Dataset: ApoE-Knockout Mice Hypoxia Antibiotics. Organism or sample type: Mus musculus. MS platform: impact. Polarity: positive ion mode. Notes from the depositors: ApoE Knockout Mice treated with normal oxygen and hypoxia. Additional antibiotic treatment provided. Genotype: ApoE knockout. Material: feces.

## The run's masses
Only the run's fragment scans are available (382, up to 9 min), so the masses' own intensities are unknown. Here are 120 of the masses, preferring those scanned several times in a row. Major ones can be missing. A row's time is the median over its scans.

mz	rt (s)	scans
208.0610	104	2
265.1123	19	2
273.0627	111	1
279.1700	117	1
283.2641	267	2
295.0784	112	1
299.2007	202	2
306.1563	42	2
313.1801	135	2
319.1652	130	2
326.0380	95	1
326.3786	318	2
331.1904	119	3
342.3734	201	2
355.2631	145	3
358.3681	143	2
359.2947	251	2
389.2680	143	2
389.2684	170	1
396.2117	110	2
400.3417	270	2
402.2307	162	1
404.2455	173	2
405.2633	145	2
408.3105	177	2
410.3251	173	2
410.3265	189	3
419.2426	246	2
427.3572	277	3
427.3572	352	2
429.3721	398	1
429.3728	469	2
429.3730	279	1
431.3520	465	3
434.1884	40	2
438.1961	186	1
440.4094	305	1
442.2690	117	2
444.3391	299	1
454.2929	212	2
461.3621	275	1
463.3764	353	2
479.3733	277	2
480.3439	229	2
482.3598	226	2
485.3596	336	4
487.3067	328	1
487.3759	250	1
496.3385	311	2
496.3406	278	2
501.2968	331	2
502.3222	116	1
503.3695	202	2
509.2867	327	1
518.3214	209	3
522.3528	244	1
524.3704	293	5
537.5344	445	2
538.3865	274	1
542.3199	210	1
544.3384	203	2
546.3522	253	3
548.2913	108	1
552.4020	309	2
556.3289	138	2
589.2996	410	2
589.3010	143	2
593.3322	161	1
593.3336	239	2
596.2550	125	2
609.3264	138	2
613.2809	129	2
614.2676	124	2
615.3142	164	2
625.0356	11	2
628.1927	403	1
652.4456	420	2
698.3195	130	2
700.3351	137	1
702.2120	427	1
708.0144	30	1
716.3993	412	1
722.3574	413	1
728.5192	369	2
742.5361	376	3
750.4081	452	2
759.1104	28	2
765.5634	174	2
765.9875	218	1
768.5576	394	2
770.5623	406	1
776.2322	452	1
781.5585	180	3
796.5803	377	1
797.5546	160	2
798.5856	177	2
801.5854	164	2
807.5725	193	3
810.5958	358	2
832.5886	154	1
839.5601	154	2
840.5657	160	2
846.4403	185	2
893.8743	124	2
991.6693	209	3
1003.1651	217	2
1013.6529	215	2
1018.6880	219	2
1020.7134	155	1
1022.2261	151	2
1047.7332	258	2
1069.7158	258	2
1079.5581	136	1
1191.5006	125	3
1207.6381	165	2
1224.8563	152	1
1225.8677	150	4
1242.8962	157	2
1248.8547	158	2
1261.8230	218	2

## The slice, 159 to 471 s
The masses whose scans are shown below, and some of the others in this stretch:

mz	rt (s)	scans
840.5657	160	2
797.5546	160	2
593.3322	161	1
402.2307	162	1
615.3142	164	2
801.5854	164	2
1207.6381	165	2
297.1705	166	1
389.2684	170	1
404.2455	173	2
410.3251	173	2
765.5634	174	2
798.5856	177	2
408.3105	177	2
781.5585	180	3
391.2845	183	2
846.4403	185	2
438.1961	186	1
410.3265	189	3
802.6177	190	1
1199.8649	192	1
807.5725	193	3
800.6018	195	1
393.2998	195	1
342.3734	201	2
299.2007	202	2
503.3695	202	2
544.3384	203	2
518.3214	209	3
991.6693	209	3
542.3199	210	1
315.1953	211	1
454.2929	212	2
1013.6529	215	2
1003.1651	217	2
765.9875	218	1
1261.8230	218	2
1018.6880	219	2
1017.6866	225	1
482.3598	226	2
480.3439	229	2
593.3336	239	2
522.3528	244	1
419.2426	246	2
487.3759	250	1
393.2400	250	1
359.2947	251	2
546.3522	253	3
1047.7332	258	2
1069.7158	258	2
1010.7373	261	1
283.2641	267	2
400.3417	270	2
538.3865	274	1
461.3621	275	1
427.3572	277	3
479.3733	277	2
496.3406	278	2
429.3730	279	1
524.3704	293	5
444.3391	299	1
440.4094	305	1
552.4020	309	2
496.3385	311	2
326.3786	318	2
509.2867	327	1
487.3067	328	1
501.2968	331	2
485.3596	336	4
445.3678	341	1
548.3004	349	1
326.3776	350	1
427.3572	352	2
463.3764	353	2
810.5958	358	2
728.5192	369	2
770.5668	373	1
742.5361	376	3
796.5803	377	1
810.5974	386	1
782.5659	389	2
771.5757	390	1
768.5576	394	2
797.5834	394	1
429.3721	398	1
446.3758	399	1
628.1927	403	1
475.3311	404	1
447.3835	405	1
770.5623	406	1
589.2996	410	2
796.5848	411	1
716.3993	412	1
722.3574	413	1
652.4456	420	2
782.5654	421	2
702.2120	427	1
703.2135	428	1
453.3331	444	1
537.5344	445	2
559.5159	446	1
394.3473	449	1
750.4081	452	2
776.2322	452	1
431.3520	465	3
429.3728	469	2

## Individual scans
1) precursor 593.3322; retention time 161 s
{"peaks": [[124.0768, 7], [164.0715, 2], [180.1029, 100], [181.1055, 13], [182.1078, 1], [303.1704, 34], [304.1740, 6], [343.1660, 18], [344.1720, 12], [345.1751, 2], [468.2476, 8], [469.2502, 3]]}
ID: Tentatively Urobilinogen, CCC1=C(C)C(Cc2[nH]c(Cc3[nH]c(CC4NC(=O)C(C)=C4CC)c(C)c3CCC(=O)O)c(CCC(=O)O)c2C)NC1=O (C33H44N4O6, [M+H]+). (p = 0.69). Class: Tetrapyrroles and derivatives.
Assigned peaks:
m/z 124.0768 C7H10NO+
m/z 180.1029 C10H14NO2+
m/z 303.1704 C17H23N2O3+
m/z 343.1660 C19H23N2O4+
Chance of each structure for C33H44N4O6 [M+H]+:
Urobilinogen, CCC1=C(C)C(Cc2[nH]c(Cc3[nH]c(CC4NC(=O)C(C)=C4CC)c(C)c3CCC(=O)O)c(CCC(=O)O)c2C)NC1=O, p=0.69
CCC1=C(C)C(Cc2[nH]c(Cc3[nH]c(CC4NC(=O)C(CC)=C4C)c(C)c3CCC(=O)O)c(CCC(=O)O)c2C)NC1=O, p=0.06
something else, p=0.25

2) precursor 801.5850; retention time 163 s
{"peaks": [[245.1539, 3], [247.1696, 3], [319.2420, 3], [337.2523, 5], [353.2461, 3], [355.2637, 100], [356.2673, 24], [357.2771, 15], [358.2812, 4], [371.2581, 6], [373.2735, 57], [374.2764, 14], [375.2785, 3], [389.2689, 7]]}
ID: Tentative composition C48H81O9+. A better scan would help confirm this. (p = 0.72).
Assigned peaks:
m/z 337.2523 C24H33O+
m/z 355.2637 C24H35O2+
m/z 371.2581 C24H35O3+
m/z 373.2735 C24H37O3+
m/z 389.2689 C24H37O4+
Chance of each structure for C48H80O9 [M+H]+:
CC(CCC(=O)O)C1CCC(C)C2C(O)CC3CC(OC(=O)CCC(C)C4CCC5C6C(O)CC7CC(O)CCC7(C)C6CC(O)C45C)CCC3(C)C2CC(O)C1, p=0.25
something else, p=0.75

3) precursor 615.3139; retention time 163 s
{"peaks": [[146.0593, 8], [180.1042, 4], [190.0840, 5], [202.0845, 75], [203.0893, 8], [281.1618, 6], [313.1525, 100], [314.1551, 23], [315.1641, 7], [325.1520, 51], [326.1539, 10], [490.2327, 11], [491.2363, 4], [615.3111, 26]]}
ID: Appears at about the same time as scan 1, and the two masses fit one molecule, C33H44N4O6, as [M+H]+ there and [M+Na]+ here. Likely Urobilinogen, CCC1=C(C)C(Cc2[nH]c(Cc3[nH]c(CC4NC(=O)C(C)=C4CC)c(C)c3CCC(=O)O)c(CCC(=O)O)c2C)NC1=O (C33H44N4O6, [M+Na]+). (p = 0.71). Class: Tetrapyrroles and derivatives.
Assigned peaks:
m/z 202.0845 C10H13NNaO2+
m/z 315.1641 C11H24N4NaO5+
m/z 615.3111 precursor
Chance of each structure for C33H44N4O6 [M+Na]+:
Urobilinogen, CCC1=C(C)C(Cc2[nH]c(Cc3[nH]c(CC4NC(=O)C(C)=C4CC)c(C)c3CCC(=O)O)c(CCC(=O)O)c2C)NC1=O, p=0.71
CCC1=C(C)C(Cc2[nH]c(Cc3[nH]c(CC4NC(=O)C(CC)=C4C)c(C)c3CCC(=O)O)c(CCC(=O)O)c2C)NC1=O, p=0.08
something else, p=0.21

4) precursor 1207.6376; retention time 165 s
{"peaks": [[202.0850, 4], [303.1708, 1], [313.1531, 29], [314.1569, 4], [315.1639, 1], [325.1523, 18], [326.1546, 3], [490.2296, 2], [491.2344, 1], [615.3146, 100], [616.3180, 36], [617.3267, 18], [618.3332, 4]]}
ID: Appears at about the same time as scan 3, and together they fit one molecule, C33H44N4O6, as [M+Na]+ there and [2M+Na]+ here. That would make the ion C66H88N8NaO12+.

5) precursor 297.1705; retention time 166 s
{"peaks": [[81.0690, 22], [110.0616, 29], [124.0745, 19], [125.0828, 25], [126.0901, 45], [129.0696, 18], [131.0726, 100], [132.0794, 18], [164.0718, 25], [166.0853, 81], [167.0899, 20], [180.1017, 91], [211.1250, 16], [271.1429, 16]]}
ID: Candidate ion formulas, none certain: C17H21N4O+, score 0.49.

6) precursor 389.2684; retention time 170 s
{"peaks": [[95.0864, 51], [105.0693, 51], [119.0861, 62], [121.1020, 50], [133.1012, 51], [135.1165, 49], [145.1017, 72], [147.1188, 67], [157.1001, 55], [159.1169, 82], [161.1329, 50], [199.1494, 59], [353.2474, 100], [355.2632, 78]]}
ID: Ion formula C24H37O4+; adduct and structure open. (p = 1.00). Class: Steroids and steroid derivatives.
Assigned peaks:
m/z 95.0864 C7H11+
m/z 105.0693 C8H9+
m/z 119.0861 C9H11+
m/z 121.1020 C9H13+
m/z 133.1012 C10H13+
m/z 135.1165 C10H15+
m/z 145.1017 C11H13+
m/z 159.1169 C12H15+
m/z 161.1329 C12H17+
m/z 199.1494 C15H19+
m/z 353.2474 C24H33O2+ (loss of 2 H2O)
Chance of each structure:
3,12-Diketocholanic acid, CC(CCC(=O)O)C1CCC2C3CCC4CC(=O)CCC4(C)C3CC(=O)C12C as [M+H]+, p=0.27
CC(CCC(=O)O)C1CCC2C3C(=O)C(O)C4CC(O)CCC4(C)C3CCC12C as [M+H-H2O]+, p=0.06
7-Ketodeoxycholic acid, CC(CCC(=O)O)C1CCC2C3C(=O)CC4CC(O)CCC4(C)C3CC(O)C12C as [M+H-H2O]+, p=0.04
3,7-Diketocholanic acid, CC(CCC(=O)O)C1CCC2C3C(=O)CC4CC(=O)CCC4(C)C3CCC12C as [M+H]+, p=0.03
CC(CCC(=O)O)C1CCC2C3C(=O)CC4CC(O)CCC4(C)C3C(O)CC12C as [M+H-H2O]+, p=0.03
something else, p=0.57

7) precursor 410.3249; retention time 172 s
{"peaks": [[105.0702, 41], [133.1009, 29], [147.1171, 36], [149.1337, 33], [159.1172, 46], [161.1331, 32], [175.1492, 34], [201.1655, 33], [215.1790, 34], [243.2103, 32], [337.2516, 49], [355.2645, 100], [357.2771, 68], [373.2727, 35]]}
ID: Ion formula C24H44NO4+; adduct and structure open.

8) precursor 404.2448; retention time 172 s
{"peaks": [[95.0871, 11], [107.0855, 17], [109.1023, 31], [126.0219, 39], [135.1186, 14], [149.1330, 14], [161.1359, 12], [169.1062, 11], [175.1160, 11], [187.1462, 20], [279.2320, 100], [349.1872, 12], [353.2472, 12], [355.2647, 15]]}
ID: Ion C20H38NO5S+, likely [M+H]+ of C20H37NO5S; structure open. (p = 0.76).
Assigned peaks:
m/z 107.0855 C8H11+
m/z 109.1023 C8H13+
m/z 126.0219 C2H8NO3S+
m/z 149.1330 C11H17+
m/z 161.1359 C9H21S+
m/z 175.1160 C9H19OS+
m/z 279.2320 C18H31O2+

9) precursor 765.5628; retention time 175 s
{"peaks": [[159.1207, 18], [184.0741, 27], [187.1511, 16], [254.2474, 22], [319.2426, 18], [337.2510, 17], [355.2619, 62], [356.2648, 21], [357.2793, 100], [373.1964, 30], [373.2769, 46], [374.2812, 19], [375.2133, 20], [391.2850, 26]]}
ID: Tentative composition C48H77O7+. (p = 0.52).
Assigned peaks:
m/z 319.2426 C24H31+
m/z 355.2619 C24H35O2+
m/z 357.2793 C24H37O2+
m/z 373.1964 C29H25+
m/z 373.2769 C24H37O3+
m/z 375.2133 C29H27+
m/z 391.2850 C24H39O4+

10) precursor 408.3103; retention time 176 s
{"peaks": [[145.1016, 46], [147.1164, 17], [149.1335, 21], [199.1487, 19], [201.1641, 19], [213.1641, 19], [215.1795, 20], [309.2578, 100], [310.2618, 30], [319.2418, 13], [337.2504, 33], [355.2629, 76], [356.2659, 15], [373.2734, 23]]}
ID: Tentative: 12-Ketolithocholic acid (C24H38O4, [M+NH4]+), CC(CCC(=O)O)C1CCC2C3CCC4CC(O)CCC4(C)C3CC(=O)C12C, or a close isomer.
Assigned peaks:
m/z 145.1016 C11H13+
m/z 147.1164 C11H15+
m/z 149.1335 C11H17+
m/z 199.1487 C15H19+
m/z 201.1641 C15H21+
m/z 213.1641 C16H21+
m/z 215.1795 C16H23+
m/z 309.2578 C23H33+
m/z 355.2629 C24H35O2+ (loss of 2 H2O + NH3)
m/z 373.2734 C24H37O3+ (loss of H2O + NH3)

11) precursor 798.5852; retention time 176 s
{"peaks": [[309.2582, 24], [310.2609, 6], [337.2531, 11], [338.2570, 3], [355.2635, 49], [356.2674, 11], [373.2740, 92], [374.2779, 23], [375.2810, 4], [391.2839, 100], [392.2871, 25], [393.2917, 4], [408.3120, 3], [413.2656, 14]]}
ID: Appears at about the same time as scan 10, and the two masses fit one molecule, C24H38O4, as [M+NH4]+ there and [2M+NH4]+ here. So this ion is probably C48H80NO8+.
Assigned peaks:
m/z 309.2582 C23H33+
m/z 337.2531 C24H33O+
m/z 355.2635 C24H35O2+
m/z 373.2740 C24H37O3+
m/z 391.2839 C24H39O4+

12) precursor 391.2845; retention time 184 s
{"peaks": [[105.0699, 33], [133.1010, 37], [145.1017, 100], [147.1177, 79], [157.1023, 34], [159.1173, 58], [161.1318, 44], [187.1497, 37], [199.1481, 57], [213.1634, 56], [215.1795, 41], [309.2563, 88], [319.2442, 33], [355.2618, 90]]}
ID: Tentatively 12-Ketolithocholic acid, CC(CCC(=O)O)C1CCC2C3CCC4CC(O)CCC4(C)C3CC(=O)C12C (C24H38O4, [M+H]+). (p = 0.55). Class: Steroids and steroid derivatives.
Assigned peaks:
m/z 105.0699 C8H9+
m/z 133.1010 C10H13+
m/z 145.1017 C11H13+
m/z 147.1177 C11H15+
m/z 157.1023 C12H13+
m/z 159.1173 C12H15+
m/z 187.1497 C14H19+
m/z 199.1481 C15H19+
m/z 213.1634 C16H21+
m/z 215.1795 C16H23+
m/z 319.2442 C24H31+
Chance of each structure for C24H38O4 [M+H]+:
12-Ketolithocholic acid, CC(CCC(=O)O)C1CCC2C3CCC4CC(O)CCC4(C)C3CC(=O)C12C, p=0.55
CC(CC(O)C(=O)O)C1CCC2C3CCC4CCCCC4(C)C3CC(=O)C12C, p=0.05
7beta-Hydroxy-12-oxo-5beta-cholan-24-oic Acid, CC(CCC(=O)O)C1CCC2C3C(O)CC4CCCCC4(C)C3CC(=O)C12C, p=0.04
something else, p=0.36

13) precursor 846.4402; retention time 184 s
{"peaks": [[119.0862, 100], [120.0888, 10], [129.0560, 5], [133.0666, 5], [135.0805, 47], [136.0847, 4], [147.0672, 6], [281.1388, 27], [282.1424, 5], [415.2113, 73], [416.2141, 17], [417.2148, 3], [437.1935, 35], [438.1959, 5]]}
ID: Tentative composition C48H64NO12+. This ion alone may not settle the call. (p = 0.69).
Assigned peaks:
m/z 119.0862 C9H11+
m/z 129.0560 C6H9O3+
m/z 135.0805 C9H11O+
m/z 281.1388 C15H21O5+
m/z 415.2113 C24H31O6+
m/z 437.1935 C33H25O+

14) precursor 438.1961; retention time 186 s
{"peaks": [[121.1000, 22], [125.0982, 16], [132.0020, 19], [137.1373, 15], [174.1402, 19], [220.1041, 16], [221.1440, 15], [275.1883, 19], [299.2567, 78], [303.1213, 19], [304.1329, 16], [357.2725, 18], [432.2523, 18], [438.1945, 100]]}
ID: No annotation.

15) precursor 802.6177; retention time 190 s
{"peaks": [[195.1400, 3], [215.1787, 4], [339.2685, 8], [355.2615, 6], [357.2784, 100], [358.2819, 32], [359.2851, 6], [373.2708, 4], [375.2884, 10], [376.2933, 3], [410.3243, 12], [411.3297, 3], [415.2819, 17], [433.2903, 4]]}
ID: Tentatively Deoxycholic acid, CC(CCC(=O)O)C1CCC2C3CCC4CC(O)CCC4(C)C3CC(O)C12C or a related isomer (C24H40O4, [2M+NH4]+). (p = 0.52). Class: Steroids and steroid derivatives. This ion alone may not settle the call.
Assigned peaks:
m/z 215.1787 C16H23+
m/z 339.2685 C24H35O+
m/z 357.2784 C24H37O2+
m/z 375.2884 C24H39O3+
m/z 433.2903 C33H37+

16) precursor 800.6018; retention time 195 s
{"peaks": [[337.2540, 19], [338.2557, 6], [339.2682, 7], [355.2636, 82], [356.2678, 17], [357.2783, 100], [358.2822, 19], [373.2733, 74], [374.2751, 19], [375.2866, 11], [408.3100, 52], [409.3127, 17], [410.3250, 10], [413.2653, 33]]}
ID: Tentative composition C48H82NO8+. (p = 0.62).
Assigned peaks:
m/z 337.2540 C24H33O+
m/z 339.2682 C24H35O+
m/z 355.2636 C24H35O2+
m/z 357.2783 C24H37O2+
m/z 373.2733 C24H37O3+
Chance of each structure for C48H78O8 [M+NH4]+:
CC(CCC(=O)O)C1CCC2C3C(O)CC4CC(OC(=O)CCC(C)C5CCC6C7C(O)CC8CC(O)CCC8(C)C7CC(O)C56C)CCC4(C)C3CCC12C, p=0.31
CC(CCC(=O)OC1CCC2(C)C(C1)CC(O)C1C2CC(O)C2(C)C(C(C)CCC(=O)O)CCC12)C1CCC2C3C(O)CC4CC(O)CCC4(C)C3CCC12C, p=0.11
CC(CCC(=O)OC1CCC2(C)C(C1)CC(O)C1C2CC(O)C2(C)C(C(C)CCC(=O)O)CCC12)C1CCC2C3CCC4CC(O)CCC4(C)C3CC(O)C12C, p=0.08
something else, p=0.50

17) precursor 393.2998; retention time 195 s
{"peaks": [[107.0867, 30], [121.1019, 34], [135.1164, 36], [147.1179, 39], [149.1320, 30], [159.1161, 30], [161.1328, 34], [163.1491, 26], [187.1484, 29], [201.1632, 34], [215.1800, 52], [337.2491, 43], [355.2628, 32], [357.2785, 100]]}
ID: Elutes with scan 15, and together they fit one molecule, C24H40O4, as [2M+NH4]+ there and [M+H]+ here. Tentatively Deoxycholic acid, CC(CCC(=O)O)C1CCC2C3CCC4CC(O)CCC4(C)C3CC(O)C12C or a related isomer (C24H40O4, [M+H]+). (p = 0.67).
Assigned peaks:
m/z 107.0867 C8H11+
m/z 121.1019 C9H13+
m/z 135.1164 C10H15+
m/z 147.1179 C11H15+
m/z 149.1320 C11H17+
m/z 161.1328 C12H17+
m/z 163.1491 C12H19+
m/z 187.1484 C14H19+
m/z 201.1632 C15H21+
m/z 215.1800 C16H23+
m/z 357.2785 C24H37O2+ (loss of 2 H2O)
Chance of each structure for C24H40O4 [M+H]+:
Deoxycholic acid, CC(CCC(=O)O)C1CCC2C3CCC4CC(O)CCC4(C)C3CC(O)C12C, p=0.36
Hyodeoxycholic acid, CC(CCC(=O)O)C1CCC2C3CC(O)C4CC(O)CCC4(C)C3CCC12C, p=0.11
ChenoDeoxyCholic acid, CC(CCC(=O)O)C1CCC2C3C(O)CC4CC(O)CCC4(C)C3CCC12C, p=0.11
CC(CCC(=O)O)C1CCC2C3CCC4CC(O)CCC4(C)C3C(O)CC12C, p=0.04
something else, p=0.38

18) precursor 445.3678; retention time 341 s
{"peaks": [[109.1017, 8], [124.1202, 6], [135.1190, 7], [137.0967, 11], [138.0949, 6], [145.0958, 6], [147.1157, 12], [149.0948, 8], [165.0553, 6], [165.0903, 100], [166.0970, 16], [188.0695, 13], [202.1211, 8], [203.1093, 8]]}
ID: Ion formula C29H49O3+; adduct and structure open. A better scan would help confirm this.

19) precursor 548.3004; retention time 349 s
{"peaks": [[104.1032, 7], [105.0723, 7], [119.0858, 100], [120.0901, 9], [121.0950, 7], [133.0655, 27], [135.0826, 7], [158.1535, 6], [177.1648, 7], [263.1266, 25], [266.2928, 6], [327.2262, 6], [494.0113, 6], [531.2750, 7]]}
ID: Low-mass fragments fit 119.0858 C9H11+.

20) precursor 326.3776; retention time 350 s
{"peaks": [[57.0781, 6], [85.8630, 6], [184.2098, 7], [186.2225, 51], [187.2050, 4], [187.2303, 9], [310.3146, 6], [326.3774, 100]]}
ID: Tentatively Didecyl-dimethylammonium, CCCCCCCCCC[N+](C)(C)CCCCCCCCCC or a related isomer (C22H48N, [M]+). (p = 0.52). Class: Organonitrogen compounds. A better scan would help confirm this.
Assigned peaks:
m/z 186.2225 C12H28N+
m/z 326.3774 precursor

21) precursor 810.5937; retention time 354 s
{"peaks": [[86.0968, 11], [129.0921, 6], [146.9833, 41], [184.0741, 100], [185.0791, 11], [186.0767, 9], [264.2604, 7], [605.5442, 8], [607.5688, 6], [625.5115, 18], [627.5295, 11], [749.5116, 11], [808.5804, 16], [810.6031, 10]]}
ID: Low-mass fragments fit 129.0921 C7H13O2+, 86.0968 C5H12N+.

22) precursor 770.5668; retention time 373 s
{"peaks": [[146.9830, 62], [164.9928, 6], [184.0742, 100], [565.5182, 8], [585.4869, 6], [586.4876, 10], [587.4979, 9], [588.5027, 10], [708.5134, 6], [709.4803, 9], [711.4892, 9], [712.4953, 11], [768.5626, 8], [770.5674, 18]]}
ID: Tentative composition C43H81NO8P+.
Assigned peaks:
m/z 184.0742 C5H15NO4P+
m/z 565.5182 C36H69O4+
m/z 585.4869 C38H65O4+
m/z 586.4876 C37H64NO4+
m/z 588.5027 C37H66NO4+
m/z 712.4953 C39H71NO8P+ (loss of C4H10)

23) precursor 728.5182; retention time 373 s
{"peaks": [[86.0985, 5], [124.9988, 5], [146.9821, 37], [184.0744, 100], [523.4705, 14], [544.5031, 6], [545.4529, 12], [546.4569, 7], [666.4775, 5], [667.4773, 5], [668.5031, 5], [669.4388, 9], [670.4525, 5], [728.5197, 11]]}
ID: Tentative composition C38H76NNaO8P+. (p = 0.87). Class: Glycerophospholipids.
Assigned peaks:
m/z 146.9821 C2H5NaO4P+
m/z 728.5197 precursor

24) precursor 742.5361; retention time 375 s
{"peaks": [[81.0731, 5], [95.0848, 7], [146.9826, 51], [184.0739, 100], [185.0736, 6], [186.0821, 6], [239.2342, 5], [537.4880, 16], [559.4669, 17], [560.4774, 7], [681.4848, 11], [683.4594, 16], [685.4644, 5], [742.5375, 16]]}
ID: Tentative composition C39H78NNaO8P+. (p = 0.82). Class: Glycerophospholipids.
Assigned peaks:
m/z 95.0848 C7H11+
m/z 146.9826 C2H5NaO4P+
m/z 681.4848 C37H71NaO7P+ (loss of C2H7NO)
m/z 742.5375 precursor

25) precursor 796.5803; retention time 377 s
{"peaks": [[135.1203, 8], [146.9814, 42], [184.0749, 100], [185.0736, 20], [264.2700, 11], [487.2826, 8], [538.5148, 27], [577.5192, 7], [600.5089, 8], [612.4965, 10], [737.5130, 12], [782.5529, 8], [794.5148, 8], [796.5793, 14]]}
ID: Tentative composition C45H83NO8P+. (p = 0.64).
Assigned peaks:
m/z 184.0749 C5H15NO4P+
m/z 264.2700 C18H34N+
m/z 487.2826 C25H44O7P+
m/z 577.5192 C37H69O4+
m/z 737.5130 C42H74O8P+ (loss of C3H9N)
m/z 796.5793 precursor

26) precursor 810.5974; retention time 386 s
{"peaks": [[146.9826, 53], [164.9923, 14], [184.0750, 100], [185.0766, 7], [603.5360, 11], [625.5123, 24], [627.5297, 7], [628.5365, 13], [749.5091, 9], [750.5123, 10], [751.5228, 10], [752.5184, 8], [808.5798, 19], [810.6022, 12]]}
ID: Ion C46H85NO8P+, likely [M+H]+ of C46H84NO8P; structure open. (p = 0.91). Class: Glycerophospholipids. A better scan would help confirm this.
Assigned peaks:
m/z 184.0750 C5H15NO4P+
m/z 603.5360 C39H71O4+
m/z 625.5123 C40H67NO4+•
m/z 810.6022 precursor

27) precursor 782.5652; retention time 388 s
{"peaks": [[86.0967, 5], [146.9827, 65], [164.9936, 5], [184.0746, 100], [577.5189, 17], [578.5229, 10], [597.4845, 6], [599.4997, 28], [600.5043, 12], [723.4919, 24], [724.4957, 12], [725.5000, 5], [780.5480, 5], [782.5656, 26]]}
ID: Tentative composition C42H82NNaO8P+. (p = 0.64).
Assigned peaks:
m/z 86.0967 C5H12N+
m/z 146.9827 C2H5NaO4P+
m/z 164.9936 C2H7NaO5P+
m/z 723.4919 C39H73NaO8P+ (loss of C3H9N)
m/z 782.5656 precursor

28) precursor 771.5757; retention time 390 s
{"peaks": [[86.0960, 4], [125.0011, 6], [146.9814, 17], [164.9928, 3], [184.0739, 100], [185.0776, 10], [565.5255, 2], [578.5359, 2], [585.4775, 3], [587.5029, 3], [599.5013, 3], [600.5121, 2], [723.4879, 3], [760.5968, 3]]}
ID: Tentative composition C43H81NO8P+.

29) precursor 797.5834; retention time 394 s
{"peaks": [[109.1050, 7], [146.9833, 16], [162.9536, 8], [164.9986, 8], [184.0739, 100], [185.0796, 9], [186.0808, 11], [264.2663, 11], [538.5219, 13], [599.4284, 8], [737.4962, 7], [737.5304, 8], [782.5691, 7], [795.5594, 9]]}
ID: Tentative composition C45H83NO8P+. The selected precursor is its M+1 isotope peak. (p = 0.61)

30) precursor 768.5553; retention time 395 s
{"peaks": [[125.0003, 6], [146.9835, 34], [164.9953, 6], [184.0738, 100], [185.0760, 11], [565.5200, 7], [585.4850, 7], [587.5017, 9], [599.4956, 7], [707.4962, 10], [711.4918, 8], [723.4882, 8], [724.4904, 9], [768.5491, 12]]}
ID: Ion C43H79NO8P+, likely [M+H]+ of C43H78NO8P; structure open. (p = 0.84).
Assigned peaks:
m/z 125.0003 C2H6O4P+
m/z 164.9953 C4H6O5P+
m/z 184.0738 C5H15NO4P+
m/z 565.5200 C36H69O4+
m/z 587.5017 C38H67O4+
m/z 724.4904 C40H71NO8P+ (loss of C3H8)
m/z 768.5491 precursor

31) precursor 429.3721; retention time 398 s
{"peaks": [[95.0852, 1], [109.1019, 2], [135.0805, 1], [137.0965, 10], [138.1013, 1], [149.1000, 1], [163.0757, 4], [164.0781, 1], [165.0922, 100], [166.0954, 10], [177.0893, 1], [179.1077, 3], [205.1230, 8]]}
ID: Ion C29H49O2+, likely [M+H]+ of C29H48O2; structure open. (p = 0.85). Class: Prenol lipids.
Assigned peaks:
m/z 137.0965 C9H13O+
m/z 165.0922 C10H13O2+
m/z 205.1230 C13H17O2+
Chance of each structure for C29H48O2 [M+H]+:
Cc1c(C)c2c(c(C)c1O)CCC(C)(C=CCC(C)CCCC(C)CCCC(C)C)O2, p=0.19
Cc1c(C)c2c(c(C)c1O)CCC(C)(CCCC(C)CCCC(C)CCC1CC1C)O2, p=0.05
C=C(C)C(CCC(C)CCCC(C)C)CCC1(C)CCc2c(C)c(O)c(C)c(C)c2O1, p=0.04
CCCCCCCCCCCCCC=CCC1(C)CCc2c(C)c(O)c(C)c(C)c2O1, p=0.03
something else, p=0.69

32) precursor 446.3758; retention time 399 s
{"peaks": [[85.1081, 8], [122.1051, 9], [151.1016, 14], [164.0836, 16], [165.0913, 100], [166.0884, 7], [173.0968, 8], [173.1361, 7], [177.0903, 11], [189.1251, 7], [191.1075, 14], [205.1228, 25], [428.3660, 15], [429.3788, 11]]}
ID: Losses from the precursor: H2O to 428.3660. Candidate ion formulas, none certain: C25H53NO3P+, score 0.51. Top candidate: [M+H]+ of C25H52NO3P.

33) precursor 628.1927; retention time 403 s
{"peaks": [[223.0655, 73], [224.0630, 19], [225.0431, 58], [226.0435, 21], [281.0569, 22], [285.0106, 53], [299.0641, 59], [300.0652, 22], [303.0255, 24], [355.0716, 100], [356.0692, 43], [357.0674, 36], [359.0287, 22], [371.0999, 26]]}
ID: Likely siloxane background ion. (p = 0.95)

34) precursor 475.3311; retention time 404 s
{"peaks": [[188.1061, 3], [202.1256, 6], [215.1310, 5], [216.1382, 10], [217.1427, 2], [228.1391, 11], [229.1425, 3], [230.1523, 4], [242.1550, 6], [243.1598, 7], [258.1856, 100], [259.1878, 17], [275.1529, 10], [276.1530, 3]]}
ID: Tentative composition C31H43N2O2+. A better scan would help confirm this. (p = 0.72).
Assigned peaks:
m/z 216.1382 C14H18NO+
m/z 228.1391 C15H18NO+
m/z 242.1550 C16H20NO+
m/z 258.1856 C17H24NO+

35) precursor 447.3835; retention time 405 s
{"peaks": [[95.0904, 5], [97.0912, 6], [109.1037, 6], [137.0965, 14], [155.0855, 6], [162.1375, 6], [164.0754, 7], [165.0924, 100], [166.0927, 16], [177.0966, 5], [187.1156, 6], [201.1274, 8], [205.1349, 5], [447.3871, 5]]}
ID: Ion C29H51O3+, likely [M+H]+ of C29H50O3; structure open. A better scan would help confirm this. (p = 0.71).
Assigned peaks:
m/z 137.0965 C9H13O+
m/z 155.0855 C12H11+
m/z 165.0924 C10H13O2+
m/z 201.1274 C14H17O+
m/z 447.3871 precursor
Chance of each structure for C29H50O3 [M+H]+:
Cc1c(C)c2c(c(C)c1O)CCC(C)(CCCC(C)CC(O)CC(C)CCCC(C)C)O2, p=0.15
13-hydroxy-alpha-tocopherol, Cc1c(C)c2c(c(C)c1O)CCC(C)(CCCC(C)CCCC(C)CCCC(C)CO)O2, p=0.06
Cc1c(C)c2c(c(C)c1O)CCC(C)(CCCC(C)CCCC(C)CCC(O)C(C)C)O2, p=0.06
Cc1c(C)c2c(c(C)c1O)CCC(C)(COCCC(C)CCCC(C)CCCC(C)C)O2, p=0.04
Cc1c(C)c2c(c(C)c1O)CCC(C)(CCCC(C)CCCC(C)CCCC(C)(C)O)O2, p=0.04
something else, p=0.65

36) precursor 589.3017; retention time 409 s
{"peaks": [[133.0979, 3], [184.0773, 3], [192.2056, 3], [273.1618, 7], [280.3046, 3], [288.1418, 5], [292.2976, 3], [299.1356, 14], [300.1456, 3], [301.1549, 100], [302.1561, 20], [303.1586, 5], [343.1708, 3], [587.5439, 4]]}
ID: Ion C33H41N4O6+, likely [M+H]+ of C33H40N4O6; structure open. (p = 0.75).
Assigned peaks:
m/z 273.1618 C16H21N2O2+
m/z 299.1356 C12H19N4O5+
m/z 301.1549 C17H21N2O3+
Chance of each structure for C33H40N4O6 [M+H]+:
CCC1=C(C)C(=Cc2[nH]c(Cc3[nH]c(C=C4NC(=O)C(CC)=C4C)c(C)c3CCC(=O)O)c(CCC(=O)O)c2C)NC1=O, p=0.25
CCC1=C(C)C(=Cc2[nH]c(Cc3[nH]c(C=C4NC(=O)C(C)=C4CC)c(C)c3CCC(=O)O)c(CCC(=O)O)c2C)NC1=O, p=0.20
CCC1=C(C)C(=O)N=C1Cc1[nH]c(Cc2[nH]c(CC3=NC(=O)C(C)=C3CC)c(C)c2CCC(=O)O)c(CCC(=O)O)c1C, p=0.06
CCC1=C(C)C(=O)NC1=Cc1[nH]c(Cc2[nH]c(CC3=NC(=O)C(C)=C3CC)c(CCC(=O)O)c2C)c(C)c1CCC(=O)O, p=0.04
something else, p=0.45

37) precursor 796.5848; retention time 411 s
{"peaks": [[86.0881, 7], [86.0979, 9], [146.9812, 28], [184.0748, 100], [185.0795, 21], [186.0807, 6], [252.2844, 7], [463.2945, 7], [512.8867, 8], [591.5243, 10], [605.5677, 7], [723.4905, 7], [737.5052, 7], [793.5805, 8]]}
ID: Tentative composition C45H83NO8P+.
Assigned peaks:
m/z 184.0748 C5H15NO4P+

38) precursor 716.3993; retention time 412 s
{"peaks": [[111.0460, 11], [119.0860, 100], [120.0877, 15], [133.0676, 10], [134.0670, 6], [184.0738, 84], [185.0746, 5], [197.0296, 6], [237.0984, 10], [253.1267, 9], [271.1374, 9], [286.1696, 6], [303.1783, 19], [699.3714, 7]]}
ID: Low-mass fragments fit 119.0860 C9H11+.

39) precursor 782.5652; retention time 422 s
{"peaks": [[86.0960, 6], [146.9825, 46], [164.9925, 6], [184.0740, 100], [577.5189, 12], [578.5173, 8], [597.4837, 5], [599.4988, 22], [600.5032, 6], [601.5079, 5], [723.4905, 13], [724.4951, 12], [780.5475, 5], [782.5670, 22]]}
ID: Tentative composition C42H82NNaO8P+. (p = 0.64).
Assigned peaks:
m/z 86.0960 C5H12N+
m/z 146.9825 C2H5NaO4P+
m/z 164.9925 C2H7NaO5P+
m/z 724.4951 C38H72NNaO8P+ (loss of C4H10)
m/z 782.5670 precursor

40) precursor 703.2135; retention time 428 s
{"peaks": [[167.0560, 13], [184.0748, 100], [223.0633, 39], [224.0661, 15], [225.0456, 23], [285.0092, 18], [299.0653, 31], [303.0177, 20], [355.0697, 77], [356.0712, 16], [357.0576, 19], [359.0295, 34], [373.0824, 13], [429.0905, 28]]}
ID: Likely siloxane background ion. A better scan would help confirm this. (p = 0.93)

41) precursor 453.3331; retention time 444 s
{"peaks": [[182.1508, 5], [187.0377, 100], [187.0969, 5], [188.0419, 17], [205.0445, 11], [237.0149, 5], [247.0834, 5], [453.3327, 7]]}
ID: Tentative composition C28H46NaO3+. This ion alone may not settle the call. (p = 0.81).
Assigned peaks:
m/z 187.0377 C9H8NaO3+
m/z 453.3327 precursor

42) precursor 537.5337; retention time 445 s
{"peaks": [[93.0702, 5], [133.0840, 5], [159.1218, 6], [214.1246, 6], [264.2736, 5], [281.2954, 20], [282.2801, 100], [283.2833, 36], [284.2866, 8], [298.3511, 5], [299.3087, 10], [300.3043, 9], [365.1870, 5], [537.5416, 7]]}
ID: Tentatively N-[2-(hexadecanoylamino)ethyl]hexadecanamide, CCCCCCCCCCCCCCCC(=O)NCCNC(=O)CCCCCCCCCCCCCCC or a related isomer (C34H68N2O2, [M+H]+). A better scan would help confirm this. (p = 0.70).
Assigned peaks:
m/z 93.0702 C7H9+
m/z 281.2954 C18H37N2+
m/z 282.2801 C18H36NO+
m/z 537.5416 precursor

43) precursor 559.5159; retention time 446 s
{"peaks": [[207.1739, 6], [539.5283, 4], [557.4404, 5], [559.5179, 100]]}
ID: Elutes with scan 42, and the two masses fit one molecule, C34H68N2O2, as [M+H]+ there and [M+Na]+ here. That would make the ion C34H68N2NaO2+.

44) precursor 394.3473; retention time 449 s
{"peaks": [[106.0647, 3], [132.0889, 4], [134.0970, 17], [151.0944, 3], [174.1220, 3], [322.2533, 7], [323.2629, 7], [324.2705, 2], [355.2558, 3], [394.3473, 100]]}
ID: Tentatively DODPA, CC(C)(C)CC(C)(C)c1ccc(Nc2ccc(C(C)(C)CC(C)(C)C)cc2)cc1 (C28H43N, [M+H]+). (p = 0.67). Class: Benzene and substituted derivatives.
Assigned peaks:
m/z 106.0647 C7H8N+
m/z 134.0970 C9H12N+
m/z 322.2533 C23H32N+ (loss of C5H12)
m/z 323.2629 C23H33N+•
m/z 324.2705 C23H34N+ (loss of C5H10)
m/z 394.3473 precursor
Chance of each structure for C28H43N [M+H]+:
DODPA, CC(C)(C)CC(C)(C)c1ccc(Nc2ccc(C(C)(C)CC(C)(C)C)cc2)cc1, p=0.67
CCCCCC(C)(C)c1ccc(Nc2ccc(C(C)(C)CCCCC)cc2)cc1, p=0.12
CCC(C)(C)C(C)(C)c1ccc(Nc2ccc(C(C)(C)C(C)(C)CC)cc2)cc1, p=0.04
something else, p=0.17

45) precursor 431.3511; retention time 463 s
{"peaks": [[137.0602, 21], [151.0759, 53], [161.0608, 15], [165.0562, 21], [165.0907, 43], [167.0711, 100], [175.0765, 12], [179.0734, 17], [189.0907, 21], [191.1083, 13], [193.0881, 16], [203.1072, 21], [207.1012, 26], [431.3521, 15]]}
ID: Ion C28H47O3+, likely [M+H]+ of C28H46O3; structure open. (p = 0.70).
Assigned peaks:
m/z 137.0602 C8H9O2+
m/z 151.0759 C9H11O2+
m/z 161.0608 C10H9O2+
m/z 165.0562 C9H9O3+
m/z 165.0907 C10H13O2+
m/z 167.0711 C9H11O3+
m/z 175.0765 C11H11O2+
m/z 189.0907 C12H13O2+
m/z 191.1083 C12H15O2+
m/z 203.1072 C13H15O2+
m/z 207.1012 C12H15O3+
m/z 431.3521 precursor
Chance of each structure for C28H46O3 [M+H]+:
CC1=C(C)C2=C(CCC(C)(CCCC(C)CCCC(C)CCCC(C)C)O2)C(=O)C1=O, p=0.11
CC(=CCC1=C(O)C(C)=C(C)C(=O)C1=O)CCCC(C)CCCC(C)CCCC(C)C, p=0.06
Cc1c(O)cc2c(c1C)OC(C)(CCCC(C)CCCC(C)CCCC(C)C)CC2=O, p=0.05
Cc1c(O)cc2c(c1C=O)OC(C)(CCCC(C)CCCC(C)CCCC(C)C)CC2, p=0.03
something else, p=0.75

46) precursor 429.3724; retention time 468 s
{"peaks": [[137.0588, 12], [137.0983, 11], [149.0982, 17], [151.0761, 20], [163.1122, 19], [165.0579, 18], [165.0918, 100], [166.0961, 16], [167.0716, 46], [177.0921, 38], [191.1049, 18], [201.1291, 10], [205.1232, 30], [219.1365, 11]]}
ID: Tentative composition C29H49O2+. (p = 0.58).
Assigned peaks:
m/z 151.0761 C9H11O2+
m/z 163.1122 C11H15O+
m/z 165.0918 C10H13O2+
m/z 177.0921 C11H13O2+
m/z 201.1291 C14H17O+
m/z 205.1232 C13H17O2+

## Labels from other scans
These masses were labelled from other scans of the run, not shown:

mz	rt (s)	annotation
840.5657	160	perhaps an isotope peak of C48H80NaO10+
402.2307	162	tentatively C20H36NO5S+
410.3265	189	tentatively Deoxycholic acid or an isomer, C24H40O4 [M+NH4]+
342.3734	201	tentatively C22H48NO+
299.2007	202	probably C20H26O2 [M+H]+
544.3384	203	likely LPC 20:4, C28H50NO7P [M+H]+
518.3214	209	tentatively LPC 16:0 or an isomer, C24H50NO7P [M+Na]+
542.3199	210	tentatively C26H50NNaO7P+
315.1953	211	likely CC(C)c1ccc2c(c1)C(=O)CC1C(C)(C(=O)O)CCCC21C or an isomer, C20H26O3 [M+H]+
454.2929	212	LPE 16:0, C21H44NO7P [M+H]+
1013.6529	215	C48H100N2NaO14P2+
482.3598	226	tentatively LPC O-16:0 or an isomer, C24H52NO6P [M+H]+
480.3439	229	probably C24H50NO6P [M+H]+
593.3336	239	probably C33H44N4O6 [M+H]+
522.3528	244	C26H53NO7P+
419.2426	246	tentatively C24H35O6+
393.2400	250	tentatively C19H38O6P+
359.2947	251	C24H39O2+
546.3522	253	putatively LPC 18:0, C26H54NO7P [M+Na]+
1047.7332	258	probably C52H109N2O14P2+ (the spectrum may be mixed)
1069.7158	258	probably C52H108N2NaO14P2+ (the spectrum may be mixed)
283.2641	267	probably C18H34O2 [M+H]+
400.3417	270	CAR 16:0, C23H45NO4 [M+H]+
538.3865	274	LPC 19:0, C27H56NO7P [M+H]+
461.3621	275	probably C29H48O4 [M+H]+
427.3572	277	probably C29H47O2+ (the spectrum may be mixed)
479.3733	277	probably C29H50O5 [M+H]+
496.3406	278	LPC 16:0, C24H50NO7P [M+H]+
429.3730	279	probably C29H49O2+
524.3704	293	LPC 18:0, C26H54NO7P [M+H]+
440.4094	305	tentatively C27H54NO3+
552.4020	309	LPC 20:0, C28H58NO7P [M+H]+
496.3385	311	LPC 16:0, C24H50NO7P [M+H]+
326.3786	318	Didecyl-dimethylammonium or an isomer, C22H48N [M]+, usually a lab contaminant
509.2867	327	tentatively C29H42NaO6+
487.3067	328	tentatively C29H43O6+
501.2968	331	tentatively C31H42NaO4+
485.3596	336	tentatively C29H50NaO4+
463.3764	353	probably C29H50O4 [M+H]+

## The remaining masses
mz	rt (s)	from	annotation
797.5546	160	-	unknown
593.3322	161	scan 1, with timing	probably [M+H]+ of the molecule that gives 615.3142 (likely Urobilinogen)
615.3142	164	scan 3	likely Urobilinogen, C33H44N4O6 [M+Na]+
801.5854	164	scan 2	tentatively C48H81O9+
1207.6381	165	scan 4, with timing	probably [2M+Na]+ of the molecule that gives 615.3142 (likely Urobilinogen)
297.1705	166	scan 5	unknown
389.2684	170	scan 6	C24H37O4+
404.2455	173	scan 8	probably C20H37NO5S [M+H]+
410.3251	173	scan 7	probably C24H44NO4+
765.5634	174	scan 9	tentatively C48H77O7+
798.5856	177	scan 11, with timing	probably [2M+NH4]+ of the molecule that gives 408.3105 (tentatively 12-Ketolithocholic acid or an isomer)
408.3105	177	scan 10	tentatively 12-Ketolithocholic acid or an isomer, C24H38O4 [M+NH4]+
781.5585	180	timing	probably [2M+H]+ of the molecule that gives 391.2845 (tentatively 12-Ketolithocholic acid)
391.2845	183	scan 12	tentatively 12-Ketolithocholic acid, C24H38O4 [M+H]+
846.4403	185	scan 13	tentatively C48H64NO12+
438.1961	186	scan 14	unknown
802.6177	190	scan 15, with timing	probably [2M+NH4]+ of the molecule that gives 393.2998 (tentatively Deoxycholic acid or an isomer)
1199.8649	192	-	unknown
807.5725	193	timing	probably [2M+Na]+ of the molecule that gives 393.2998 (tentatively Deoxycholic acid or an isomer)
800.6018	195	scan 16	tentatively C48H82NO8+
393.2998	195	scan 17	tentatively Deoxycholic acid or an isomer, C24H40O4 [M+H]+
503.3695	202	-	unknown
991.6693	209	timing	probably [2M+H]+ of the molecule that gives 518.3214 (tentatively LPC 16:0 or an isomer)
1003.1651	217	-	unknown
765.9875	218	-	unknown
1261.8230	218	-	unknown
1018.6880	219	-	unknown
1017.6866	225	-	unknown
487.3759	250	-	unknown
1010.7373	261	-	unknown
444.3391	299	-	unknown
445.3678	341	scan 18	probably C29H49O3+
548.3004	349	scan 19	unknown
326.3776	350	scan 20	tentatively Didecyl-dimethylammonium or an isomer, C22H48N [M]+, usually a lab contaminant
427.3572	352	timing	probably [M+H-2H2O]+ of the molecule that gives 463.3764 (C29H50O4)
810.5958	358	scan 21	unknown
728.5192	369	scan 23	tentatively C38H76NNaO8P+
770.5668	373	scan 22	tentatively C43H81NO8P+
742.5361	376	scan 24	tentatively C39H78NNaO8P+
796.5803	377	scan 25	tentatively C45H83NO8P+
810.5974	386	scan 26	probably C46H84NO8P [M+H]+
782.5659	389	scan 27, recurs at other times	tentatively C42H82NNaO8P+ (perhaps background, or a peak's tail)
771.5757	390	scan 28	perhaps an isotope peak of C43H81NO8P+
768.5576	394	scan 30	probably C43H78NO8P [M+H]+
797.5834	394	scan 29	perhaps an isotope peak of C45H83NO8P+
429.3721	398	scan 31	probably C29H48O2 [M+H]+
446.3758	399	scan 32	unknown
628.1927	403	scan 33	probably a siloxane background ion
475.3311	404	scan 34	tentatively C31H43N2O2+
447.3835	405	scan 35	probably C29H50O3 [M+H]+
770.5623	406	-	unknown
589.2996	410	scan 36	probably C33H40N4O6 [M+H]+
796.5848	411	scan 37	tentatively C45H83NO8P+
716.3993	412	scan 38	unknown
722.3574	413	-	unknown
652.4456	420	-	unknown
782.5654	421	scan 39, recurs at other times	tentatively C42H82NNaO8P+ (perhaps background, or a peak's tail)
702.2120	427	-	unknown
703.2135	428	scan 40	probably a siloxane background ion
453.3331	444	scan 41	tentatively C28H46NaO3+
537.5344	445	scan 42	tentatively N-[2-(hexadecanoylamino)ethyl]hexadecanamide or an isomer, C34H68N2O2 [M+H]+, usually a lab contaminant
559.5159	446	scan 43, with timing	probably [M+Na]+ of the molecule that gives 537.5344 (tentatively N-[2-(hexadecanoylamino)ethyl]hexadecanamide or an isomer), usually a lab contaminant
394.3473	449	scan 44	tentatively DODPA, C28H43N [M+H]+, usually a lab contaminant
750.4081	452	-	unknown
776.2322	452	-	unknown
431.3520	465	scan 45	probably C28H46O3 [M+H]+
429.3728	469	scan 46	tentatively C29H49O2+

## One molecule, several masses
- At 164 s, 3 masses probably come from one molecule, likely Urobilinogen (C33H44N4O6): 615.3142 [M+Na]+, 593.3322 [M+H]+ and 1207.6381 [2M+Na]+.
- At 177 s, 2 masses probably come from one molecule, tentatively 12-Ketolithocholic acid or an isomer (C24H38O4): 408.3105 [M+NH4]+ and 798.5856 [2M+NH4]+.
- At 183 s, 2 masses probably come from one molecule, tentatively 12-Ketolithocholic acid (C24H38O4): 391.2845 [M+H]+ and 781.5585 [2M+H]+.
- At 195 s, 3 masses probably come from one molecule, tentatively Deoxycholic acid or an isomer (C24H40O4): 393.2998 [M+H]+, 807.5725 [2M+Na]+ and 802.6177 [2M+NH4]+.
- At 209 s, 2 masses probably come from one molecule, tentatively LPC 16:0 or an isomer (C24H50NO7P): 518.3214 [M+Na]+ and 991.6693 [2M+H]+.
- At 353 s, 2 masses probably come from one molecule, C29H50O4: 463.3764 [M+H]+ and 427.3572 [M+H-2H2O]+.
- At 445 s, 2 masses probably come from one molecule, tentatively N-[2-(hexadecanoylamino)ethyl]hexadecanamide or an isomer (C34H68N2O2), usually a lab contaminant: 537.5344 [M+H]+ and 559.5159 [M+Na]+.